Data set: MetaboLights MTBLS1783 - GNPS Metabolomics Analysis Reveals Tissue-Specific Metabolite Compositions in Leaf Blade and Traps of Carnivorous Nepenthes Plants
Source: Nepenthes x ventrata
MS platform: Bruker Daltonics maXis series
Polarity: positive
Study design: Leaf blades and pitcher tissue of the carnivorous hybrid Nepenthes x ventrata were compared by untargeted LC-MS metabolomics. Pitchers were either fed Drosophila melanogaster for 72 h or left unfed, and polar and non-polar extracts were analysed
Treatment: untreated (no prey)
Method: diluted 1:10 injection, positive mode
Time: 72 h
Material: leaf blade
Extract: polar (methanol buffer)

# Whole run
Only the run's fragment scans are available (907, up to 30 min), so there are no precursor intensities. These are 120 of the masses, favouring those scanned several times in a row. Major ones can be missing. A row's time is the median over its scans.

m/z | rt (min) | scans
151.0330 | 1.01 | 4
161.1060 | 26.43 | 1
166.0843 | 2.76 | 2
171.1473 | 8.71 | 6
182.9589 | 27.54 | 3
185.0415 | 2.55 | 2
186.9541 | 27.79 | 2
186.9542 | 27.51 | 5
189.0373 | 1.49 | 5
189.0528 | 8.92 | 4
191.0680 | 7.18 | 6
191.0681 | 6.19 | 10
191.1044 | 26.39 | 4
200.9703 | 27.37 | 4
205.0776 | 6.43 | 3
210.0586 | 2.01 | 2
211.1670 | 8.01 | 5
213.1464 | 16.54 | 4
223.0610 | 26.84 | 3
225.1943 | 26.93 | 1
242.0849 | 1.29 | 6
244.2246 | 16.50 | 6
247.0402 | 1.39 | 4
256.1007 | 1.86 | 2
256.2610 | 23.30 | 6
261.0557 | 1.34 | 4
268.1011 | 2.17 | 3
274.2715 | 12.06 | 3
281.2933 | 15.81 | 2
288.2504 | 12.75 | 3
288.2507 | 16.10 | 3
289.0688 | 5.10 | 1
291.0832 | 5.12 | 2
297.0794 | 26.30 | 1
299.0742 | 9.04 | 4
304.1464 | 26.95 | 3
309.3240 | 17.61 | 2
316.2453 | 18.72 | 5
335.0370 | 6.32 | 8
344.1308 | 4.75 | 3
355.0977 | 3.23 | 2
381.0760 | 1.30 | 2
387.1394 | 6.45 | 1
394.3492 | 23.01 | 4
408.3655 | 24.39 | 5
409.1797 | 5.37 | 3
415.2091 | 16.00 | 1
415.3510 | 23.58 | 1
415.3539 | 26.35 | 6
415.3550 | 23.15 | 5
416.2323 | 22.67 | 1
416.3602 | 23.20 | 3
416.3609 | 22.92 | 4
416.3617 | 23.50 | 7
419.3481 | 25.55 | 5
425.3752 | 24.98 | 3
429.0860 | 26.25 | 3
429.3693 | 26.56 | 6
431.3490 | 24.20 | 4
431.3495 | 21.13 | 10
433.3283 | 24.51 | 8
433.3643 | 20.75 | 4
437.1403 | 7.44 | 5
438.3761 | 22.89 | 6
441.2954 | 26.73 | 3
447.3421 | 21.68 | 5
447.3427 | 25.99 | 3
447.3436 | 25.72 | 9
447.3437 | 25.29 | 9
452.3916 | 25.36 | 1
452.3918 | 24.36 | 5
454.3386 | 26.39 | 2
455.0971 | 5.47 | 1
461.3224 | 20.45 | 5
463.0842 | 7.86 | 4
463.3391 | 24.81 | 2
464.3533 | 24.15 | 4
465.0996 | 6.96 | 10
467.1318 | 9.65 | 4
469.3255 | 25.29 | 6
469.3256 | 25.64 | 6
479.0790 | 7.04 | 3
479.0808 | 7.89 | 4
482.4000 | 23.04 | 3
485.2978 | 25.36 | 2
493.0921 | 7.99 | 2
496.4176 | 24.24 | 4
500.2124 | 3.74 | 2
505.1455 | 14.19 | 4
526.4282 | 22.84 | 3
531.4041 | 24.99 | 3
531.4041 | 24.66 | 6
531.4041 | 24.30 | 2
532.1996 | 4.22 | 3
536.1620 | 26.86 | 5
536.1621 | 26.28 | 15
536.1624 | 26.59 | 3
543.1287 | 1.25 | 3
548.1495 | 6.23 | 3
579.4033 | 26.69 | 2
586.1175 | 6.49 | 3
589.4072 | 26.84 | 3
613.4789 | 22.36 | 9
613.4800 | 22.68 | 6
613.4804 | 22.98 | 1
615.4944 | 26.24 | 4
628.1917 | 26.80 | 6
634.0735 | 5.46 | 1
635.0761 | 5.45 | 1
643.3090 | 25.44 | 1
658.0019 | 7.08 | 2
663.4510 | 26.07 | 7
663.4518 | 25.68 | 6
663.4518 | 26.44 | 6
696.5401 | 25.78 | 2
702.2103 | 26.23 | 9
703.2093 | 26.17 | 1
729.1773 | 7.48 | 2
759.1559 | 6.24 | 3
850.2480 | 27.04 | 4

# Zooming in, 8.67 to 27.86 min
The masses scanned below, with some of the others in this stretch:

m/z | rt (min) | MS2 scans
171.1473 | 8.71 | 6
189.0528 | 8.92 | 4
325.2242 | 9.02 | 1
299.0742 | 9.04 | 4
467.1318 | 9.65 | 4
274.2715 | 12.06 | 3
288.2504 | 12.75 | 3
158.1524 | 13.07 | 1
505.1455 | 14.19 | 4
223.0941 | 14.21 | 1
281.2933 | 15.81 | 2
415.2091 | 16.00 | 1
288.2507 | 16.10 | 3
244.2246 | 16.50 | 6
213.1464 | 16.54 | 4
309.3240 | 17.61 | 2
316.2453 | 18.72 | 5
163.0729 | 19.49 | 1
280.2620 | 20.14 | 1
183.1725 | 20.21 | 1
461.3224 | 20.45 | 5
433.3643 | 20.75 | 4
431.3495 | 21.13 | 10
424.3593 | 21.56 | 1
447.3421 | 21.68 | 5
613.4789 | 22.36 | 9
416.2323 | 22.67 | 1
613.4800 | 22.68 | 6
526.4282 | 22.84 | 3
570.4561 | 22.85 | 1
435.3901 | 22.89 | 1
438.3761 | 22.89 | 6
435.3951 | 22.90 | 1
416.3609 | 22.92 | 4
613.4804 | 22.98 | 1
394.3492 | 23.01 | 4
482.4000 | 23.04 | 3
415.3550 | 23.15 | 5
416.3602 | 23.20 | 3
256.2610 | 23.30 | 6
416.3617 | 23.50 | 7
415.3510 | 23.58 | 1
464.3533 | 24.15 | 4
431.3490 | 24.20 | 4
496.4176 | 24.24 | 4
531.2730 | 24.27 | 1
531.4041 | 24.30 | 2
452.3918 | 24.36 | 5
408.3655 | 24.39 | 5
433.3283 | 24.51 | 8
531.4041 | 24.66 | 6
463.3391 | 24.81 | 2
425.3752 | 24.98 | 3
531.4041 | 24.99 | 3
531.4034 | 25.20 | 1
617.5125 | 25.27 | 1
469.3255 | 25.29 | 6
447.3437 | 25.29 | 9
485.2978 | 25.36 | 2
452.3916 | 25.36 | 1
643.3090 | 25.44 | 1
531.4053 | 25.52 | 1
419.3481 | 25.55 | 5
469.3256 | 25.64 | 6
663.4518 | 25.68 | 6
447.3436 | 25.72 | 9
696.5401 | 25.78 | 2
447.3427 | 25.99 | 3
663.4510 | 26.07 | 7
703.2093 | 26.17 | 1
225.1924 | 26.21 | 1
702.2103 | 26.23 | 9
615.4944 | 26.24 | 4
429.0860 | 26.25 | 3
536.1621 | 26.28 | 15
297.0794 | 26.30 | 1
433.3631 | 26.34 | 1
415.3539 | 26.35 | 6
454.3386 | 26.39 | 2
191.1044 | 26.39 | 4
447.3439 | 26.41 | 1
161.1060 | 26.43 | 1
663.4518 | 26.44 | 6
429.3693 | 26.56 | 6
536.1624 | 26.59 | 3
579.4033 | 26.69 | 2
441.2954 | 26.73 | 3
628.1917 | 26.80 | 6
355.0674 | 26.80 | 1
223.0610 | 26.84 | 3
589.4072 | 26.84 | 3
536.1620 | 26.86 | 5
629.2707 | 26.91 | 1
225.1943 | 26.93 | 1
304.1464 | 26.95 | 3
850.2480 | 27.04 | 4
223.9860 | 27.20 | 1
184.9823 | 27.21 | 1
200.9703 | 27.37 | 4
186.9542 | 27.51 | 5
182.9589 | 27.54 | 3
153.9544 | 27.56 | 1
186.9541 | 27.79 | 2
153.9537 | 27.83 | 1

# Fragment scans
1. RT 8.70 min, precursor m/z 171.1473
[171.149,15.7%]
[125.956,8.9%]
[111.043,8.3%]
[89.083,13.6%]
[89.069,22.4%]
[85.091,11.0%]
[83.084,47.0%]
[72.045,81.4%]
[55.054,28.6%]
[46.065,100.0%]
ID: Ion C9H19N2O+, likely [M+H]+ of C9H18N2O; structure open. This scan alone may not settle the call.
Ranked candidates for C9H18N2O [M+H]+:
0.35 3-Cyclohexyl-1,1-dimethylurea, CN(C)C(=O)NC1CCCCC1
0.65 something else
Assigned peaks:
171.149 C9H19N2O+ (precursor)
72.045 C3H6NO+ loss of C6H13N
55.054 C4H7+
46.065 C2H8N+

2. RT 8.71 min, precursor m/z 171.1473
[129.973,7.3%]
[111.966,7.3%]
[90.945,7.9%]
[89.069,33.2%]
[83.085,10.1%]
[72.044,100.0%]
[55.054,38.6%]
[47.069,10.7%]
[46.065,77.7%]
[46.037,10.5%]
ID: Likely 3-Cyclohexyl-1,1-dimethylurea, CN(C)C(=O)NC1CCCCC1 (C9H18N2O, [M+H]+). This scan alone may not settle the call.
Ranked candidates for C9H18N2O [M+H]+:
0.86 3-Cyclohexyl-1,1-dimethylurea, CN(C)C(=O)NC1CCCCC1
0.14 something else
Assigned peaks:
83.085 C6H11+ (*C1CCCCC1)
72.044 C3H6NO+ loss of C6H13N
55.054 C4H7+
46.065 C2H8N+

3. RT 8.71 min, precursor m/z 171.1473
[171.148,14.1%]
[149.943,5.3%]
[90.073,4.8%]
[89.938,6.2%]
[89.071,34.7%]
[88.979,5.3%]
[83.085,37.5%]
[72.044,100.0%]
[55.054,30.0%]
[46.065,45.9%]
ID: Likely 3-Cyclohexyl-1,1-dimethylurea, CN(C)C(=O)NC1CCCCC1 (C9H18N2O, [M+H]+). Likely class: Organic carbonic acids and derivatives.
Ranked candidates for C9H18N2O [M+H]+:
0.81 3-Cyclohexyl-1,1-dimethylurea, CN(C)C(=O)NC1CCCCC1
0.19 something else
Assigned peaks:
171.148 C9H19N2O+ (precursor)
89.071 C3H9N2O+ loss of C6H10
83.085 C6H11+ (*C1CCCCC1)
72.044 C3H6NO+ loss of C6H13N
55.054 C4H7+
46.065 C2H8N+

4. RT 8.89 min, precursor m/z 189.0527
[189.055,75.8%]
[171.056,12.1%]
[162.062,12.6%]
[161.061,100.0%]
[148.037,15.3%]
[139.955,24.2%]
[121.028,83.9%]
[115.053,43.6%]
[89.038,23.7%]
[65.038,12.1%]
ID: Ion formula C11H9O3+; adduct and structure open. This scan alone may not settle the call.

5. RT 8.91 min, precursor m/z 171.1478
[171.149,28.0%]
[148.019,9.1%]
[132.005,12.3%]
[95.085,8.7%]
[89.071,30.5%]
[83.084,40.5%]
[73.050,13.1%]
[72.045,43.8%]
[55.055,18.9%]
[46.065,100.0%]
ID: Likely 3-Cyclohexyl-1,1-dimethylurea, CN(C)C(=O)NC1CCCCC1 (C9H18N2O, [M+H]+). This scan alone may not settle the call.
Ranked candidates for C9H18N2O [M+H]+:
0.86 3-Cyclohexyl-1,1-dimethylurea, CN(C)C(=O)NC1CCCCC1
0.14 something else
Assigned peaks:
171.149 C9H19N2O+ (precursor)
95.085 C7H11+ loss of C2H8N2O
89.071 C3H9N2O+ loss of C6H10
72.045 C3H6NO+ loss of C6H13N
55.055 C4H7+
46.065 C2H8N+

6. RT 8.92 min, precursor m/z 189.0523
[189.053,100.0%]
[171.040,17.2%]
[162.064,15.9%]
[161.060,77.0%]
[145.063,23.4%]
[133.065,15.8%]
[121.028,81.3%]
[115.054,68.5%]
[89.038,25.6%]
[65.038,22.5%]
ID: Likely Plumbagin, CC1=CC(=O)c2c(O)cccc2C1=O or a close isomer (C11H8O3, [M+H]+).
Ranked candidates for C11H8O3 [M+H]+:
0.29 Plumbagin, CC1=CC(=O)c2c(O)cccc2C1=O
0.07 Isoplumbagin, CC1=CC(=O)c2cccc(O)c2C1=O
0.64 something else
Assigned peaks:
189.053 C11H9O3+ (precursor)
161.060 C10H9O2+ loss of CO
145.063 C10H9O+ loss of CO2
133.065 C9H9O+ loss of C2O2
121.028 C7H5O2+ loss of C4H4O
115.054 C9H7+ loss of C2H2O3
89.038 C7H5+
65.038 C5H5+

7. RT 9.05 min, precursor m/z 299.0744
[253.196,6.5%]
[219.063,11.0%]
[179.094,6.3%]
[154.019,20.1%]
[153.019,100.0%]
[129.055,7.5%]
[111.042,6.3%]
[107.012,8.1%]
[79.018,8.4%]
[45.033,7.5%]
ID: Tentative composition C13H15O8+. This scan alone may not settle the call.
Assigned peaks:
153.019 C7H5O4+
129.055 C6H9O3+
79.018 C5H3O+
45.033 C2H5O+

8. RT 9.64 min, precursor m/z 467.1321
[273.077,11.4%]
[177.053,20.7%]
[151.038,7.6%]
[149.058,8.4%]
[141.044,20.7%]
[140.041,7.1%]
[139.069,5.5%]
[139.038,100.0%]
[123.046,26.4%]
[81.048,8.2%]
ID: Tentative composition C25H23O9+. This scan alone may not settle the call.

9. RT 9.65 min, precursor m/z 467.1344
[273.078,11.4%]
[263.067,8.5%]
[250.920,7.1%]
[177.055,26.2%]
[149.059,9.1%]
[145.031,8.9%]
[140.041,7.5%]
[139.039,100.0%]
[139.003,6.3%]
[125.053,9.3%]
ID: Tentative composition C25H23O9+. This scan alone may not settle the call.
Assigned peaks:
177.055 C10H9O3+
149.059 C9H9O2+
139.039 C7H7O3+

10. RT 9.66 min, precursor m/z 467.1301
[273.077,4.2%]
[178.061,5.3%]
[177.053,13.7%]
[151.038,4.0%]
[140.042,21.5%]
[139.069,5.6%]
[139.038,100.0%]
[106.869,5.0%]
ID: Tentative composition C25H23O9+. This scan alone may not settle the call.
Assigned peaks:
273.077 C15H13O5+
151.038 C8H7O3+
139.038 C7H7O3+

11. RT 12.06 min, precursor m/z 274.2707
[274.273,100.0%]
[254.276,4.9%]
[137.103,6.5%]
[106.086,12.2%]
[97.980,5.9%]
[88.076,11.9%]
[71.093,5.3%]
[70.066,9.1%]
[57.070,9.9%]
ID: Tentative composition C16H36NO2+. This scan alone may not settle the call.
Assigned peaks:
274.273 C16H36NO2+ (precursor)
57.070 C4H9+

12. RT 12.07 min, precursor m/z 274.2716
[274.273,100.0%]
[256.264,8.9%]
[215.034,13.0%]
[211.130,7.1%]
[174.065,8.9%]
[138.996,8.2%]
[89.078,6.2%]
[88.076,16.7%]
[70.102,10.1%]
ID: Tentative composition C16H36NO2+.

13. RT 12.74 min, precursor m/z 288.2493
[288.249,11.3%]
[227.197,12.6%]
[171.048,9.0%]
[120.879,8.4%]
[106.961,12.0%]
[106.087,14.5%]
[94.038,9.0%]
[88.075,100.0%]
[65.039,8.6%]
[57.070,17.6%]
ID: Low-mass fragments fit 88.075 C4H10NO+, 65.039 C5H5+, 57.070 C4H9+.

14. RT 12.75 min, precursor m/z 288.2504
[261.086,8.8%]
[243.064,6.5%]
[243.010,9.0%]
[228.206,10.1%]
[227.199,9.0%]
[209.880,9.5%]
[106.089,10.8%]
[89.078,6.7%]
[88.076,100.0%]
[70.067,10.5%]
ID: Ion C16H34NO3+, likely [M+H]+ of C16H33NO3; structure open. This scan alone may not settle the call.
Ranked candidates for C16H33NO3 [M+H]+:
0.39 Lauryl diethanolamide, CCCCCCCCCCCC(=O)N(CCO)CCO
0.61 something else
Assigned peaks:
227.199 C14H27O2+ loss of C2H7NO
88.076 C4H10NO+

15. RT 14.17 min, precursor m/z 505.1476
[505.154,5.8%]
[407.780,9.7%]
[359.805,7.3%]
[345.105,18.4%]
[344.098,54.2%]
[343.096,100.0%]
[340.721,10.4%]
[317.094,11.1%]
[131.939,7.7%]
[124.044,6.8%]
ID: Tentative composition C23H25N2O11+. This scan alone may not settle the call.
Ranked candidates for C23H24N2O11 [M+H]+:
0.08 O=C(O)c1cc(C=CN2CCc3cc(OC4OC(CO)C(O)C(O)C4O)c(O)cc32)cc(C(=O)O)n1
0.07 O=C(O)c1cc(C=CN2c3cc(O)c(OC4OC(CO)C(O)C(O)C4O)cc3CC2C(=O)O)ccn1
0.85 something else
Assigned peaks:
344.098 C14H18NO9+

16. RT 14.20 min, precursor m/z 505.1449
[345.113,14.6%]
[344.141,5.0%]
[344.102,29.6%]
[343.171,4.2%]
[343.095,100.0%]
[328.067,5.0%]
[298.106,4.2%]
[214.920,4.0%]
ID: Tentative composition C23H25N2O11+. This scan alone may not settle the call.
Ranked candidates for C23H24N2O11 [M+H]+:
0.08 O=C(O)c1cc(C=CN2CCc3cc(OC4OC(CO)C(O)C(O)C4O)c(O)cc32)cc(C(=O)O)n1
0.07 O=C(O)c1cc(C=CN2c3cc(O)c(OC4OC(CO)C(O)C(O)C4O)cc3CC2C(=O)O)ccn1
0.85 something else
Assigned peaks:
328.067 C13H14NO9+
298.106 C17H16NO4+

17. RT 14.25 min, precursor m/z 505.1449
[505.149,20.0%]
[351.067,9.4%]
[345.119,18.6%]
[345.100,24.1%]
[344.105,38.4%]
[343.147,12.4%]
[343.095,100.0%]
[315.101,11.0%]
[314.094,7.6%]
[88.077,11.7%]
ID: Tentative composition C23H25N2O11+. This scan alone may not settle the call.
Ranked candidates for C23H24N2O11 [M+H]+:
0.07 O=C(O)c1cc(C=CN2CCc3cc(OC4OC(CO)C(O)C(O)C4O)c(O)cc32)cc(C(=O)O)n1
0.06 O=C(O)c1cc(C=CN2c3cc(O)c(OC4OC(CO)C(O)C(O)C4O)cc3CC2C(=O)O)ccn1
0.87 something else
Assigned peaks:
505.149 C23H25N2O11+ (precursor)
351.067 C11H15N2O11+
345.119 C15H21O9+

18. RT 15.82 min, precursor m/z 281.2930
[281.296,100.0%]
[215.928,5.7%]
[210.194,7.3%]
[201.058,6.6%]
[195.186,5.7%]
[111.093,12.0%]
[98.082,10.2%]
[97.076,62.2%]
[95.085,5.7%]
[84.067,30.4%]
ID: Tentative composition C18H37N2+. This scan alone may not settle the call.
Assigned peaks:
281.296 C18H37N2+ (precursor)
195.186 C12H23N2+ loss of C6H14
111.093 C6H11N2+
97.076 C5H9N2+
95.085 C7H11+

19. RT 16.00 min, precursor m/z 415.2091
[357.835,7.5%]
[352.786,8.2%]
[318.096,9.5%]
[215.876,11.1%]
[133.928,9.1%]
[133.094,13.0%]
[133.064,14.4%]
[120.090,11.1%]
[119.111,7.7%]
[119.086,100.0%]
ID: Tentative composition C24H31O6+.
Ranked candidates for C24H30O6 [M+H]+:
0.11 Austinoneol, C=C1C2(C)CC3=C(C)C4(C=CC(=O)OC4(C)C)CCC3(C)C1(C(=O)OC)C(=O)C2O
0.89 something else
Assigned peaks:
133.064 C9H9O+
119.086 C9H11+

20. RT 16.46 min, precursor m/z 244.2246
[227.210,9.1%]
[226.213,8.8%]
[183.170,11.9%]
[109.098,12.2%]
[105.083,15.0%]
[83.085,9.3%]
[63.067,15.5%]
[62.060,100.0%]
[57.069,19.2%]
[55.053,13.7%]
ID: [M+H]+ of C14H29NO2; a weak lead is N-lauroylethanolamine, CCCCCCCCCCCC(=O)NCCO or something close to it.
Ranked candidates for C14H29NO2 [M+H]+:
0.36 N-lauroylethanolamine, CCCCCCCCCCCC(=O)NCCO
0.64 something else
Assigned peaks:
83.085 C6H11+
62.060 C2H8NO+
57.069 C4H9+
55.053 C4H7+

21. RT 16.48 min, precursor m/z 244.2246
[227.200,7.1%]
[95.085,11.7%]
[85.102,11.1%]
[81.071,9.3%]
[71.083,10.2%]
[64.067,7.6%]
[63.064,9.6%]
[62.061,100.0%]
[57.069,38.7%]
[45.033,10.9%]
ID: Likely N-lauroylethanolamine, CCCCCCCCCCCC(=O)NCCO or a close isomer (C14H29NO2, [M+H]+).
Assigned peaks:
227.200 C14H27O2+ loss of NH3
95.085 C7H11+
85.102 C6H13+
81.071 C6H9+
62.061 C2H8NO+
57.069 C4H9+
45.033 C2H5O+

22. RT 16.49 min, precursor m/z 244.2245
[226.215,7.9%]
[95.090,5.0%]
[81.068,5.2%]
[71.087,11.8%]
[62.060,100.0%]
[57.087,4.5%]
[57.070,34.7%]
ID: Likely N-lauroylethanolamine, CCCCCCCCCCCC(=O)NCCO or a close isomer (C14H29NO2, [M+H]+). This scan alone may not settle the call.
Ranked candidates for C14H29NO2 [M+H]+:
0.40 N-lauroylethanolamine, CCCCCCCCCCCC(=O)NCCO
0.60 something else
Assigned peaks:
226.215 C14H28NO+ loss of H2O
71.087 C5H11+
62.060 C2H8NO+
57.070 C4H9+

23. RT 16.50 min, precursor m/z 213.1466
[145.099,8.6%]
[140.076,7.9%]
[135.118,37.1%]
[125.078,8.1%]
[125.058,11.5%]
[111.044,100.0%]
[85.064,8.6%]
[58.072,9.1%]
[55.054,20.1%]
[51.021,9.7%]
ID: Tentative composition C12H21O3+.
Assigned peaks:
135.118 C10H15+ loss of C2H6O3
111.044 C6H7O2+
85.064 C5H9O+
55.054 C4H7+

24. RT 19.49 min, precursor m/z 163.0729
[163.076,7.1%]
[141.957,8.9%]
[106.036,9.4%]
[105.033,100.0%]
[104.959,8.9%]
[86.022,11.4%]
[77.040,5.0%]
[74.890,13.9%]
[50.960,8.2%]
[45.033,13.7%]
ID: Low-mass fragments fit 45.033 C2H5O+.

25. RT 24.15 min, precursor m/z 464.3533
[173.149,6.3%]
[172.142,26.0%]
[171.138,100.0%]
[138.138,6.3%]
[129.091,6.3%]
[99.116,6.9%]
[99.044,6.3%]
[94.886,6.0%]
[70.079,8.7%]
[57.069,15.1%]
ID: Likely Tetraethylene glycol di(2-ethylhexanoate), CCCCC(CC)C(=O)OCCOCCOCCOCCOC(=O)C(CC)CCCC (C24H46O7, [M+NH4]+). This scan alone may not settle the call.
Ranked candidates for C24H46O7 [M+NH4]+:
0.70 Tetraethylene glycol di(2-ethylhexanoate), CCCCC(CC)C(=O)OCCOCCOCCOCCOC(=O)C(CC)CCCC
0.30 something else
Assigned peaks:
171.138 C10H19O2+ (*CCOC(=O)C(CC)CCCC)
129.091 C7H13O2+
99.116 C7H15+ (*C(CC)CCCC)
99.044 C5H7O2+
57.069 C4H9+ (*CCCC)

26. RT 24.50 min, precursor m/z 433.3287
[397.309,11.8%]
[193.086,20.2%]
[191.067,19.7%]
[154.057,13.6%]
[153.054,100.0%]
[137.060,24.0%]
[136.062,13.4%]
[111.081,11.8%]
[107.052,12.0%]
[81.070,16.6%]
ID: Ion formula C27H45O4+; adduct and structure open.
Ranked candidates for C27H44O4 [M+H]+:
0.15 Cc1cc(O)cc2c1OC(C)(CCCC(C)CCCC(C)CCCC(C)C(=O)O)CC2
0.85 something else
Assigned peaks:
397.309 C27H41O2+ loss of 2 H2O
193.086 C11H13O3+
153.054 C8H9O3+
137.060 C8H9O2+
111.081 C7H11O+
81.070 C6H9+

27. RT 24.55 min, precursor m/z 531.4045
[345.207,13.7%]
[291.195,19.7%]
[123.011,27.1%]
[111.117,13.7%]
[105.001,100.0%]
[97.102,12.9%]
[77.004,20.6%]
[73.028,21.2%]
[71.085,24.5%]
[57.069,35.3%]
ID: [M+H]+ of C30H58O5S; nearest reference C(CCCCOC(=O)CCSCCC(=O)OCCCCCCCCCCCC)CC(O)CCCCC, or a close isomer. Chain, branch and double-bond positions are not determined.
Assigned peaks:
345.207 C18H33O4S+
291.195 C18H27O3+
123.011 C3H7O3S+
111.117 C8H15+
105.001 C3H5O2S+
97.102 C7H13+
73.028 C3H5O2+
71.085 C5H11+

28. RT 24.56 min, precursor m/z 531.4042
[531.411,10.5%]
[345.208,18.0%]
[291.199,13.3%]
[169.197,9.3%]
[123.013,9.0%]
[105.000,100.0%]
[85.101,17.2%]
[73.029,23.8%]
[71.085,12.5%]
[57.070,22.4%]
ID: Ion C30H59O5S+, likely [M+H]+ of C30H58O5S; structure open.
Assigned peaks:
531.411 C30H59O5S+ (precursor)
345.208 C18H33O4S+
291.199 C15H31O3S+
105.000 C3H5O2S+
85.101 C6H13+
73.029 C3H5O2+
71.085 C5H11+
57.070 C4H9+

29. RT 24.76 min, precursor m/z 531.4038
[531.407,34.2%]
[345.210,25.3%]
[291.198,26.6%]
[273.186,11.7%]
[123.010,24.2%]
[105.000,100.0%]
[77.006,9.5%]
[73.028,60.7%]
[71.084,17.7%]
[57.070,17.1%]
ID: Ion C30H59O5S+, likely [M+H]+ of C30H58O5S; structure open.
Assigned peaks:
531.407 C30H59O5S+ (precursor)
345.210 C18H33O4S+
291.198 C15H31O3S+
105.000 C3H5O2S+
77.006 C2H5OS+
73.028 C3H5O2+
71.084 C5H11+
57.070 C4H9+

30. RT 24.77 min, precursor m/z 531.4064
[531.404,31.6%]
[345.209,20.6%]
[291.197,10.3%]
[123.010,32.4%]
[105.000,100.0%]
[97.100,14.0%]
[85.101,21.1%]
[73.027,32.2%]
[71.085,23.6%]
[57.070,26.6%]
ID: C30H58O5S, [M+H]+: CCCCCCCCCCCCOC(=O)CCSCCC(=O)OCCCCCCC(O)CCCCC or an isomer (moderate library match). The spectrum does not place double bonds or branches.
Assigned peaks:
531.404 C30H59O5S+ (precursor)
345.209 C18H33O4S+
123.010 C3H7O3S+
105.000 C3H5O2S+
97.100 C7H13+
85.101 C6H13+
73.027 C3H5O2+
71.085 C5H11+

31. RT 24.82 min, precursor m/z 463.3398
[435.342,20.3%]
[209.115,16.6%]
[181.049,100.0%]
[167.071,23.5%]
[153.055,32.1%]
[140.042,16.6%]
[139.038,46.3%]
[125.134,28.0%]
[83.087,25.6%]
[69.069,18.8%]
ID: Ion formula C28H47O5+; adduct and structure open.
Assigned peaks:
181.049 C9H9O4+
167.071 C9H11O3+
153.055 C8H9O3+
139.038 C7H7O3+
69.069 C5H9+

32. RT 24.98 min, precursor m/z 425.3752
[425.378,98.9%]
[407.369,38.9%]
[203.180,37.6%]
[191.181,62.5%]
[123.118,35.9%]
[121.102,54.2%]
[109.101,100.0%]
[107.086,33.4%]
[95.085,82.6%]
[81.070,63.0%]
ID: Ion formula C30H49O+; adduct and structure open.
Assigned peaks:
425.378 C30H49O+ (precursor)
407.369 C30H47+ loss of H2O
203.180 C15H23+
191.181 C14H23+
121.102 C9H13+
109.101 C8H13+
107.086 C8H11+
95.085 C7H11+
81.070 C6H9+

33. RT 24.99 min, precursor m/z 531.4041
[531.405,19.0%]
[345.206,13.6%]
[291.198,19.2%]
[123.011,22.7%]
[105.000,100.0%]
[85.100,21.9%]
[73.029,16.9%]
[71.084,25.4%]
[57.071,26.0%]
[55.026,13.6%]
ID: C30H58O5S, [M+H]+: CCCCCCCCCCCCOC(=O)CCSCCC(=O)OCCCCCCC(O)CCCCC or an isomer (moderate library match). The spectrum does not place double bonds or branches.
Assigned peaks:
531.405 C30H59O5S+ (precursor)
291.198 C15H31O3S+
123.011 C3H7O3S+
105.000 C3H5O2S+
85.100 C6H13+
73.029 C3H5O2+
71.084 C5H11+

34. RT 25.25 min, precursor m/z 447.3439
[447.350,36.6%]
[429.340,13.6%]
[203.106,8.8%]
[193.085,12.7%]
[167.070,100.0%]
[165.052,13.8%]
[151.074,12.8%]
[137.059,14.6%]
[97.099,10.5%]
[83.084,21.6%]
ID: Ion formula C28H47O4+; adduct and structure open.
Assigned peaks:
447.350 C28H47O4+ (precursor)
203.106 C13H15O2+
193.085 C11H13O3+
167.070 C9H11O3+
137.059 C8H9O2+
83.084 C6H11+

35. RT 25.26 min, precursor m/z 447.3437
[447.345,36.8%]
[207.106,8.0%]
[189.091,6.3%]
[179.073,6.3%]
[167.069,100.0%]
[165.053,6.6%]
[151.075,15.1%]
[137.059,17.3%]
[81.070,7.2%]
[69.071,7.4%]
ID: Ion formula C28H47O4+; adduct and structure open.
Assigned peaks:
447.345 C28H47O4+ (precursor)
189.091 C12H13O2+
167.069 C9H11O3+
165.053 C9H9O3+
151.075 C9H11O2+
137.059 C8H9O2+
81.070 C6H9+
69.071 C5H9+

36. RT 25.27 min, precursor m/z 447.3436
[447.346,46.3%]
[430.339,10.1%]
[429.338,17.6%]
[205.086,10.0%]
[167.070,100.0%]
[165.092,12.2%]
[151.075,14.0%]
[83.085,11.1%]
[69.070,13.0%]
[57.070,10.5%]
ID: Ion formula C28H47O4+; adduct and structure open.
Assigned peaks:
447.346 C28H47O4+ (precursor)
429.338 C28H45O3+ loss of H2O
205.086 C12H13O3+
167.070 C9H11O3+
165.092 C10H13O2+
151.075 C9H11O2+
83.085 C6H11+
69.070 C5H9+
57.070 C4H9+

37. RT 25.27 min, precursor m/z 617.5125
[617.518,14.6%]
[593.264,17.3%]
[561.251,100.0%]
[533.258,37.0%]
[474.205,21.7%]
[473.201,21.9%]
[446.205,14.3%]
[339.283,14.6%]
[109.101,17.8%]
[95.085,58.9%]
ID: Low-mass fragments fit 109.101 C8H13+, 95.085 C7H11+.

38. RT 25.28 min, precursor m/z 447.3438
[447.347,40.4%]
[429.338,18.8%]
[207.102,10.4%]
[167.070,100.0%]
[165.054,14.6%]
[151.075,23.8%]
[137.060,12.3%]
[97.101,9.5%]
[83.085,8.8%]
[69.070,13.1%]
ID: Ion formula C28H47O4+; adduct and structure open.
Assigned peaks:
447.347 C28H47O4+ (precursor)
429.338 C28H45O3+ loss of H2O
207.102 C12H15O3+
167.070 C9H11O3+
165.054 C9H9O3+
151.075 C9H11O2+
137.060 C8H9O2+
97.101 C7H13+
83.085 C6H11+
69.070 C5H9+

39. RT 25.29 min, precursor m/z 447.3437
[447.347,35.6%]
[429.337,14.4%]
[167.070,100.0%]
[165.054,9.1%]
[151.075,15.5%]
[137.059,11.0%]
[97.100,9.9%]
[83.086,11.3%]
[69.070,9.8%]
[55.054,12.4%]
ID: Ion formula C28H47O4+; adduct and structure open.
Assigned peaks:
447.347 C28H47O4+ (precursor)
429.337 C28H45O3+ loss of H2O
167.070 C9H11O3+
165.054 C9H9O3+
151.075 C9H11O2+
137.059 C8H9O2+
97.100 C7H13+
83.086 C6H11+
69.070 C5H9+
55.054 C4H7+

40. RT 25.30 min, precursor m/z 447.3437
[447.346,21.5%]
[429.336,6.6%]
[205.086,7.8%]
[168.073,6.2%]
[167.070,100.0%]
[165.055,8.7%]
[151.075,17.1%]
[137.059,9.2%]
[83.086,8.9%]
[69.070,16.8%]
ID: Ion formula C28H47O4+; adduct and structure open.
Assigned peaks:
447.346 C28H47O4+ (precursor)
429.336 C28H45O3+ loss of H2O
205.086 C12H13O3+
167.070 C9H11O3+
165.055 C9H9O3+
151.075 C9H11O2+
137.059 C8H9O2+
83.086 C6H11+
69.070 C5H9+

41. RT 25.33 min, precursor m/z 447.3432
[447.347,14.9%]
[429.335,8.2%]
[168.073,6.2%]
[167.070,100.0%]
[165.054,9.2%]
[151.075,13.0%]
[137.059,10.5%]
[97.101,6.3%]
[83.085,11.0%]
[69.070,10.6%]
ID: Ion formula C28H47O4+; adduct and structure open.
Assigned peaks:
447.347 C28H47O4+ (precursor)
429.335 C28H45O3+ loss of H2O
167.070 C9H11O3+
165.054 C9H9O3+
151.075 C9H11O2+
137.059 C8H9O2+
97.101 C7H13+
83.085 C6H11+
69.070 C5H9+

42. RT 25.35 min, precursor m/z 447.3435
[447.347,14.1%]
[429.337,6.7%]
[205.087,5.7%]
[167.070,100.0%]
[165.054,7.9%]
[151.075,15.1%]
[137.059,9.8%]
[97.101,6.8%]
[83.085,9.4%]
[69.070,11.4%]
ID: Ion formula C28H47O4+; adduct and structure open.
Assigned peaks:
447.347 C28H47O4+ (precursor)
429.337 C28H45O3+ loss of H2O
205.087 C12H13O3+
167.070 C9H11O3+
165.054 C9H9O3+
151.075 C9H11O2+
137.059 C8H9O2+
97.101 C7H13+
83.085 C6H11+
69.070 C5H9+

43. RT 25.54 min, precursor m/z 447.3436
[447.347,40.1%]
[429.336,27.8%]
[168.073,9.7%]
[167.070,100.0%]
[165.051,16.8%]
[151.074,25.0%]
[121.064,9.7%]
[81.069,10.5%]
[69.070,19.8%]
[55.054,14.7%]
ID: Ion formula C28H47O4+; adduct and structure open.
Assigned peaks:
447.347 C28H47O4+ (precursor)
429.336 C28H45O3+ loss of H2O
167.070 C9H11O3+
151.074 C9H11O2+
121.064 C8H9O+
69.070 C5H9+
55.054 C4H7+

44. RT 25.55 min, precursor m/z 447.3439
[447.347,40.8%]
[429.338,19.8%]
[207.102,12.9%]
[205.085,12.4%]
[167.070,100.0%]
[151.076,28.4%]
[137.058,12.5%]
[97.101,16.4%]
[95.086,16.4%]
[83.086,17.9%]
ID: Ion formula C28H47O4+; adduct and structure open.
Assigned peaks:
447.347 C28H47O4+ (precursor)
429.338 C28H45O3+ loss of H2O
207.102 C12H15O3+
205.085 C12H13O3+
167.070 C9H11O3+
151.076 C9H11O2+
97.101 C7H13+
95.086 C7H11+
83.086 C6H11+

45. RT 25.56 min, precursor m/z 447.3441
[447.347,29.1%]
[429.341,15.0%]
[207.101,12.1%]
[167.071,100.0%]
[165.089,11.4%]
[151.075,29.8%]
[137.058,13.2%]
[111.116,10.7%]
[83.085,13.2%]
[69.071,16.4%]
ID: Ion formula C28H47O4+; adduct and structure open.
Assigned peaks:
447.347 C28H47O4+ (precursor)
207.101 C12H15O3+
167.071 C9H11O3+
151.075 C9H11O2+
111.116 C8H15+
83.085 C6H11+
69.071 C5H9+

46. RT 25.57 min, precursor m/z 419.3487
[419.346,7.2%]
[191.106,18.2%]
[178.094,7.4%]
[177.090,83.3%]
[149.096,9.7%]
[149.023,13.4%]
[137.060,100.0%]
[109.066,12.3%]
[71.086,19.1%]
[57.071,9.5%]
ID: Ion C27H47O3+, likely [M+H]+ of C27H46O3; structure open.
Ranked candidates for C27H46O3 [M+H]+:
0.49 Cc1cc(O)cc2c1OC(C)(CCCC(C)CCCC(C)CCCC(C)CO)CC2
0.51 something else
Assigned peaks:
191.106 C12H15O2+
177.090 C11H13O2+
149.096 C10H13O+
137.060 C8H9O2+
109.066 C7H9O+
71.086 C5H11+
57.071 C4H9+

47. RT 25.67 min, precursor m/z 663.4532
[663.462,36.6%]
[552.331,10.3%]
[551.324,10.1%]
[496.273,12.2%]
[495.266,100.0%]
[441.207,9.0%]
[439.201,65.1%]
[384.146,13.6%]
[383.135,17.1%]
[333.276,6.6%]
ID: Formula C42H63O4P, ion [M+H]+. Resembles Tris(2,4-di-tert-butylphenyl)phosphate (CC(C)(C)c1ccc(OP(=O)(Oc2ccc(C(C)(C)C)cc2C(C)(C)C)Oc2ccc(C(C)(C)C)cc2C(C)(C)C)c(C(C)(C)C)c1) but not peak for peak; possibly an isomer.
Assigned peaks:
552.331 C34H49O4P+•
496.273 C30H41O4P+•
495.266 C30H40O4P+
439.201 C26H32O4P+
384.146 C22H25O4P+•

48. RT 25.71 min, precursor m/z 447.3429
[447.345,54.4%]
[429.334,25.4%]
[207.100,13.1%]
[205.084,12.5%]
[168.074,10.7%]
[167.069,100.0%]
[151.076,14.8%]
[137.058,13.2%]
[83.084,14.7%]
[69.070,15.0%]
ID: Ion formula C28H47O4+; adduct and structure open.
Assigned peaks:
447.345 C28H47O4+ (precursor)
429.334 C28H45O3+ loss of H2O
207.100 C12H15O3+
205.084 C12H13O3+
167.069 C9H11O3+
151.076 C9H11O2+
83.084 C6H11+
69.070 C5H9+

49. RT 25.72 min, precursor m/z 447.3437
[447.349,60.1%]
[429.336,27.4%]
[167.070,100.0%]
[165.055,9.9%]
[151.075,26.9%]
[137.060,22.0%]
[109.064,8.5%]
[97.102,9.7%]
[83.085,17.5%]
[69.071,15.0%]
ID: Ion formula C28H47O4+; adduct and structure open.
Assigned peaks:
447.349 C28H47O4+ (precursor)
429.336 C28H45O3+ loss of H2O
167.070 C9H11O3+
165.055 C9H9O3+
151.075 C9H11O2+
137.060 C8H9O2+
109.064 C7H9O+
97.102 C7H13+
83.085 C6H11+
69.071 C5H9+

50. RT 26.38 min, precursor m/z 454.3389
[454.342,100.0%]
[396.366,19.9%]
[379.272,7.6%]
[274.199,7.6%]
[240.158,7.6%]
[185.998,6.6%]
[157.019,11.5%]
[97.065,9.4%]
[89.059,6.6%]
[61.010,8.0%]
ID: Low-mass fragments fit 89.059 C4H9O2+. Often a marker: 89.059 (polyethylene glycol unit); isomers are possible.

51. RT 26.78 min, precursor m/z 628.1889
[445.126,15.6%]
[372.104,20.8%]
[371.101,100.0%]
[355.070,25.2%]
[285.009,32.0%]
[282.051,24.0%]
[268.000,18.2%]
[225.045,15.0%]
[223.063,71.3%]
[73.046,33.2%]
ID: Tentative composition C27H34NO16+.
Assigned peaks:
445.126 C26H21O7+
371.101 C19H17NO7+•
285.009 C7H9O12+
282.051 C16H10O5+•
223.063 C14H9NO2+•

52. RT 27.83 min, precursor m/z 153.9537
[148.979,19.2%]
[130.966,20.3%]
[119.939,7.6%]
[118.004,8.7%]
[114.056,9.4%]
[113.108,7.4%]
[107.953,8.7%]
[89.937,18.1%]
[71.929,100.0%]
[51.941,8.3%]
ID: Likely inorganic or metal-containing ion.

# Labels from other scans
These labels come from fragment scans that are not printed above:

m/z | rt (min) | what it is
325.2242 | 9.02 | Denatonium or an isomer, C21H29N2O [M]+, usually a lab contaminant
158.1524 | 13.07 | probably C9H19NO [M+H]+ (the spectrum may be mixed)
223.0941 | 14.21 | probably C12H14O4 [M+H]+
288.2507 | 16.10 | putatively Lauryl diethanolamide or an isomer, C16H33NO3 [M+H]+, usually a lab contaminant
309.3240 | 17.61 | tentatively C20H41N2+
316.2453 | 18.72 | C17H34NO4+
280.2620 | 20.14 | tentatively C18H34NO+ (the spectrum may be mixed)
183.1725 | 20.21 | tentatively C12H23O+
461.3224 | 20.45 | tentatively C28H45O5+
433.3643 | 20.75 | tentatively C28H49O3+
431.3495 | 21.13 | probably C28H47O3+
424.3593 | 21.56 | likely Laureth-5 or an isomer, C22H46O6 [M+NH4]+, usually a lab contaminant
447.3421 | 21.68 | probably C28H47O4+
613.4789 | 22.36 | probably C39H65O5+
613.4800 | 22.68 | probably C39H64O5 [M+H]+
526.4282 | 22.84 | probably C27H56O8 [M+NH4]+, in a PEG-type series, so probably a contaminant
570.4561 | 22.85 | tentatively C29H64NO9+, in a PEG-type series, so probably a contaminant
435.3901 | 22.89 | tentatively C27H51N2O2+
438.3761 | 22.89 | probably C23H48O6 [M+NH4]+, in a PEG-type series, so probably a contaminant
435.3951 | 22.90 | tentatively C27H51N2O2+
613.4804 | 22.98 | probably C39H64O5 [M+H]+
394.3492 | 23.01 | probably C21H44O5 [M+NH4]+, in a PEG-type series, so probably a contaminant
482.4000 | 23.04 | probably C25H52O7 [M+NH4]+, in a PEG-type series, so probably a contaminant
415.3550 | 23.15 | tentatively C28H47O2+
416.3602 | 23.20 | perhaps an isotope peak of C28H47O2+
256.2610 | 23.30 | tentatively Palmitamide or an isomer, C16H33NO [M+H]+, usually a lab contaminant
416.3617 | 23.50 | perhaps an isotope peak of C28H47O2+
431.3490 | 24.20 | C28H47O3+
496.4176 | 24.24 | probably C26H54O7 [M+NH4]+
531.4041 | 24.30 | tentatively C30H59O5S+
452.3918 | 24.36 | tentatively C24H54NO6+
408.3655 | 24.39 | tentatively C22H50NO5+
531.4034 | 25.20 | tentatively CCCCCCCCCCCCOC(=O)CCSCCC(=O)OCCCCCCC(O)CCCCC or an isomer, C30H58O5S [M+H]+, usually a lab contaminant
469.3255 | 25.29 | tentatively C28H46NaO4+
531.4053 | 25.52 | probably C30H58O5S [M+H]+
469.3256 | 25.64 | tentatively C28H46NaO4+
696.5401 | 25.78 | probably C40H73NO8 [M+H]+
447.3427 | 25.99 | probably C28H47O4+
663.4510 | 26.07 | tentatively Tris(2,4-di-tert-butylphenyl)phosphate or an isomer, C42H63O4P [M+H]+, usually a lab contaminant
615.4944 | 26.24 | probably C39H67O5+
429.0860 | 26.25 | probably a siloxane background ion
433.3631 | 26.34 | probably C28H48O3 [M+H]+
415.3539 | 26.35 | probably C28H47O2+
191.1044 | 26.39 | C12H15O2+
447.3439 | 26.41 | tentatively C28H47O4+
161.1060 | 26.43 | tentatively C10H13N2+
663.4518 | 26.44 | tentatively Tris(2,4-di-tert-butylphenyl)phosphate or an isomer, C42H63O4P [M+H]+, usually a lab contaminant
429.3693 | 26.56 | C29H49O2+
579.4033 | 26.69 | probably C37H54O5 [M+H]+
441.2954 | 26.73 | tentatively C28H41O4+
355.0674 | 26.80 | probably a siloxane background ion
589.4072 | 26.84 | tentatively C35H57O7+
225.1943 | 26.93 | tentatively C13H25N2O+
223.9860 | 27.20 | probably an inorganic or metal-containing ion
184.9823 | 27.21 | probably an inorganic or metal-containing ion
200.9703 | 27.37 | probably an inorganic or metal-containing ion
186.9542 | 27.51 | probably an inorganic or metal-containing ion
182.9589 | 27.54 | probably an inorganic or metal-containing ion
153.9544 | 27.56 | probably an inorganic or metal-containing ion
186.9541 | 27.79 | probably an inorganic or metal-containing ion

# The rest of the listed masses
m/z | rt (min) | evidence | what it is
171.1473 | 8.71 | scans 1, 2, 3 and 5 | likely 3-Cyclohexyl-1,1-dimethylurea, C9H18N2O [M+H]+
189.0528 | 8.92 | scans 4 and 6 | likely Plumbagin or an isomer, C11H8O3 [M+H]+
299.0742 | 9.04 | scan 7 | tentatively C13H15O8+
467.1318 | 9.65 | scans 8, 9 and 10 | tentatively C25H23O9+
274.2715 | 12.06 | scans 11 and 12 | tentatively C16H36NO2+
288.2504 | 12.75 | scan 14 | probably C16H33NO3 [M+H]+
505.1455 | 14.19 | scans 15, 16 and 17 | tentatively C23H25N2O11+
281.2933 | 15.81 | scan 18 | tentatively C18H37N2+
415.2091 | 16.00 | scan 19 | tentatively C24H31O6+
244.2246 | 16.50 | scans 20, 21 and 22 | likely N-lauroylethanolamine or an isomer, C14H29NO2 [M+H]+
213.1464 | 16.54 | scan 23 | tentatively C12H21O3+
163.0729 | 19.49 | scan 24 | unlabelled
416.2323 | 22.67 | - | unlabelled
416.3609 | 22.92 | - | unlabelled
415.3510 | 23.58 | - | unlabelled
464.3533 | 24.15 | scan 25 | likely Tetraethylene glycol di(2-ethylhexanoate), C24H46O7 [M+NH4]+, usually a lab contaminant
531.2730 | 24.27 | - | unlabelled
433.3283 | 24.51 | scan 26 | C27H45O4+
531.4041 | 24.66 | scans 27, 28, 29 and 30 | tentatively CCCCCCCCCCCCOC(=O)CCSCCC(=O)OCCCCCCC(O)CCCCC or an isomer, C30H58O5S [M+H]+, usually a lab contaminant
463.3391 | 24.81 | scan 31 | C28H47O5+
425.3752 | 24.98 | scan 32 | C30H49O+
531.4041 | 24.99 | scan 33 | tentatively CCCCCCCCCCCCOC(=O)CCSCCC(=O)OCCCCCCC(O)CCCCC or an isomer, C30H58O5S [M+H]+, usually a lab contaminant
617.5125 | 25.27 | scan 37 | unlabelled
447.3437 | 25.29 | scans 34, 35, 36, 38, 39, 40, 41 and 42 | C28H47O4+
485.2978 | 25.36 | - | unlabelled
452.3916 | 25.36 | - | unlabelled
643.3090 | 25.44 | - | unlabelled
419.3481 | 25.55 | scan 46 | probably C27H46O3 [M+H]+
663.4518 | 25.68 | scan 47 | tentatively Tris(2,4-di-tert-butylphenyl)phosphate or an isomer, C42H63O4P [M+H]+, usually a lab contaminant
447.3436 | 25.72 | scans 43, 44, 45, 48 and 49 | C28H47O4+
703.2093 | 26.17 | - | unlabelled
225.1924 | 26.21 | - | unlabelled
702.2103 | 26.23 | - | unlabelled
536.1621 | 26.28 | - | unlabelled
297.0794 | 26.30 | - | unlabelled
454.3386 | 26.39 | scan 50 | unlabelled
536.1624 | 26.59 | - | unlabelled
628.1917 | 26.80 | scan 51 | tentatively C27H34NO16+
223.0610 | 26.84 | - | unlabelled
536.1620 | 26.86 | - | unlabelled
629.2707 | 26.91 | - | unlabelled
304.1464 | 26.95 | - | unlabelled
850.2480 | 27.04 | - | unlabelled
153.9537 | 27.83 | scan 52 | probably an inorganic or metal-containing ion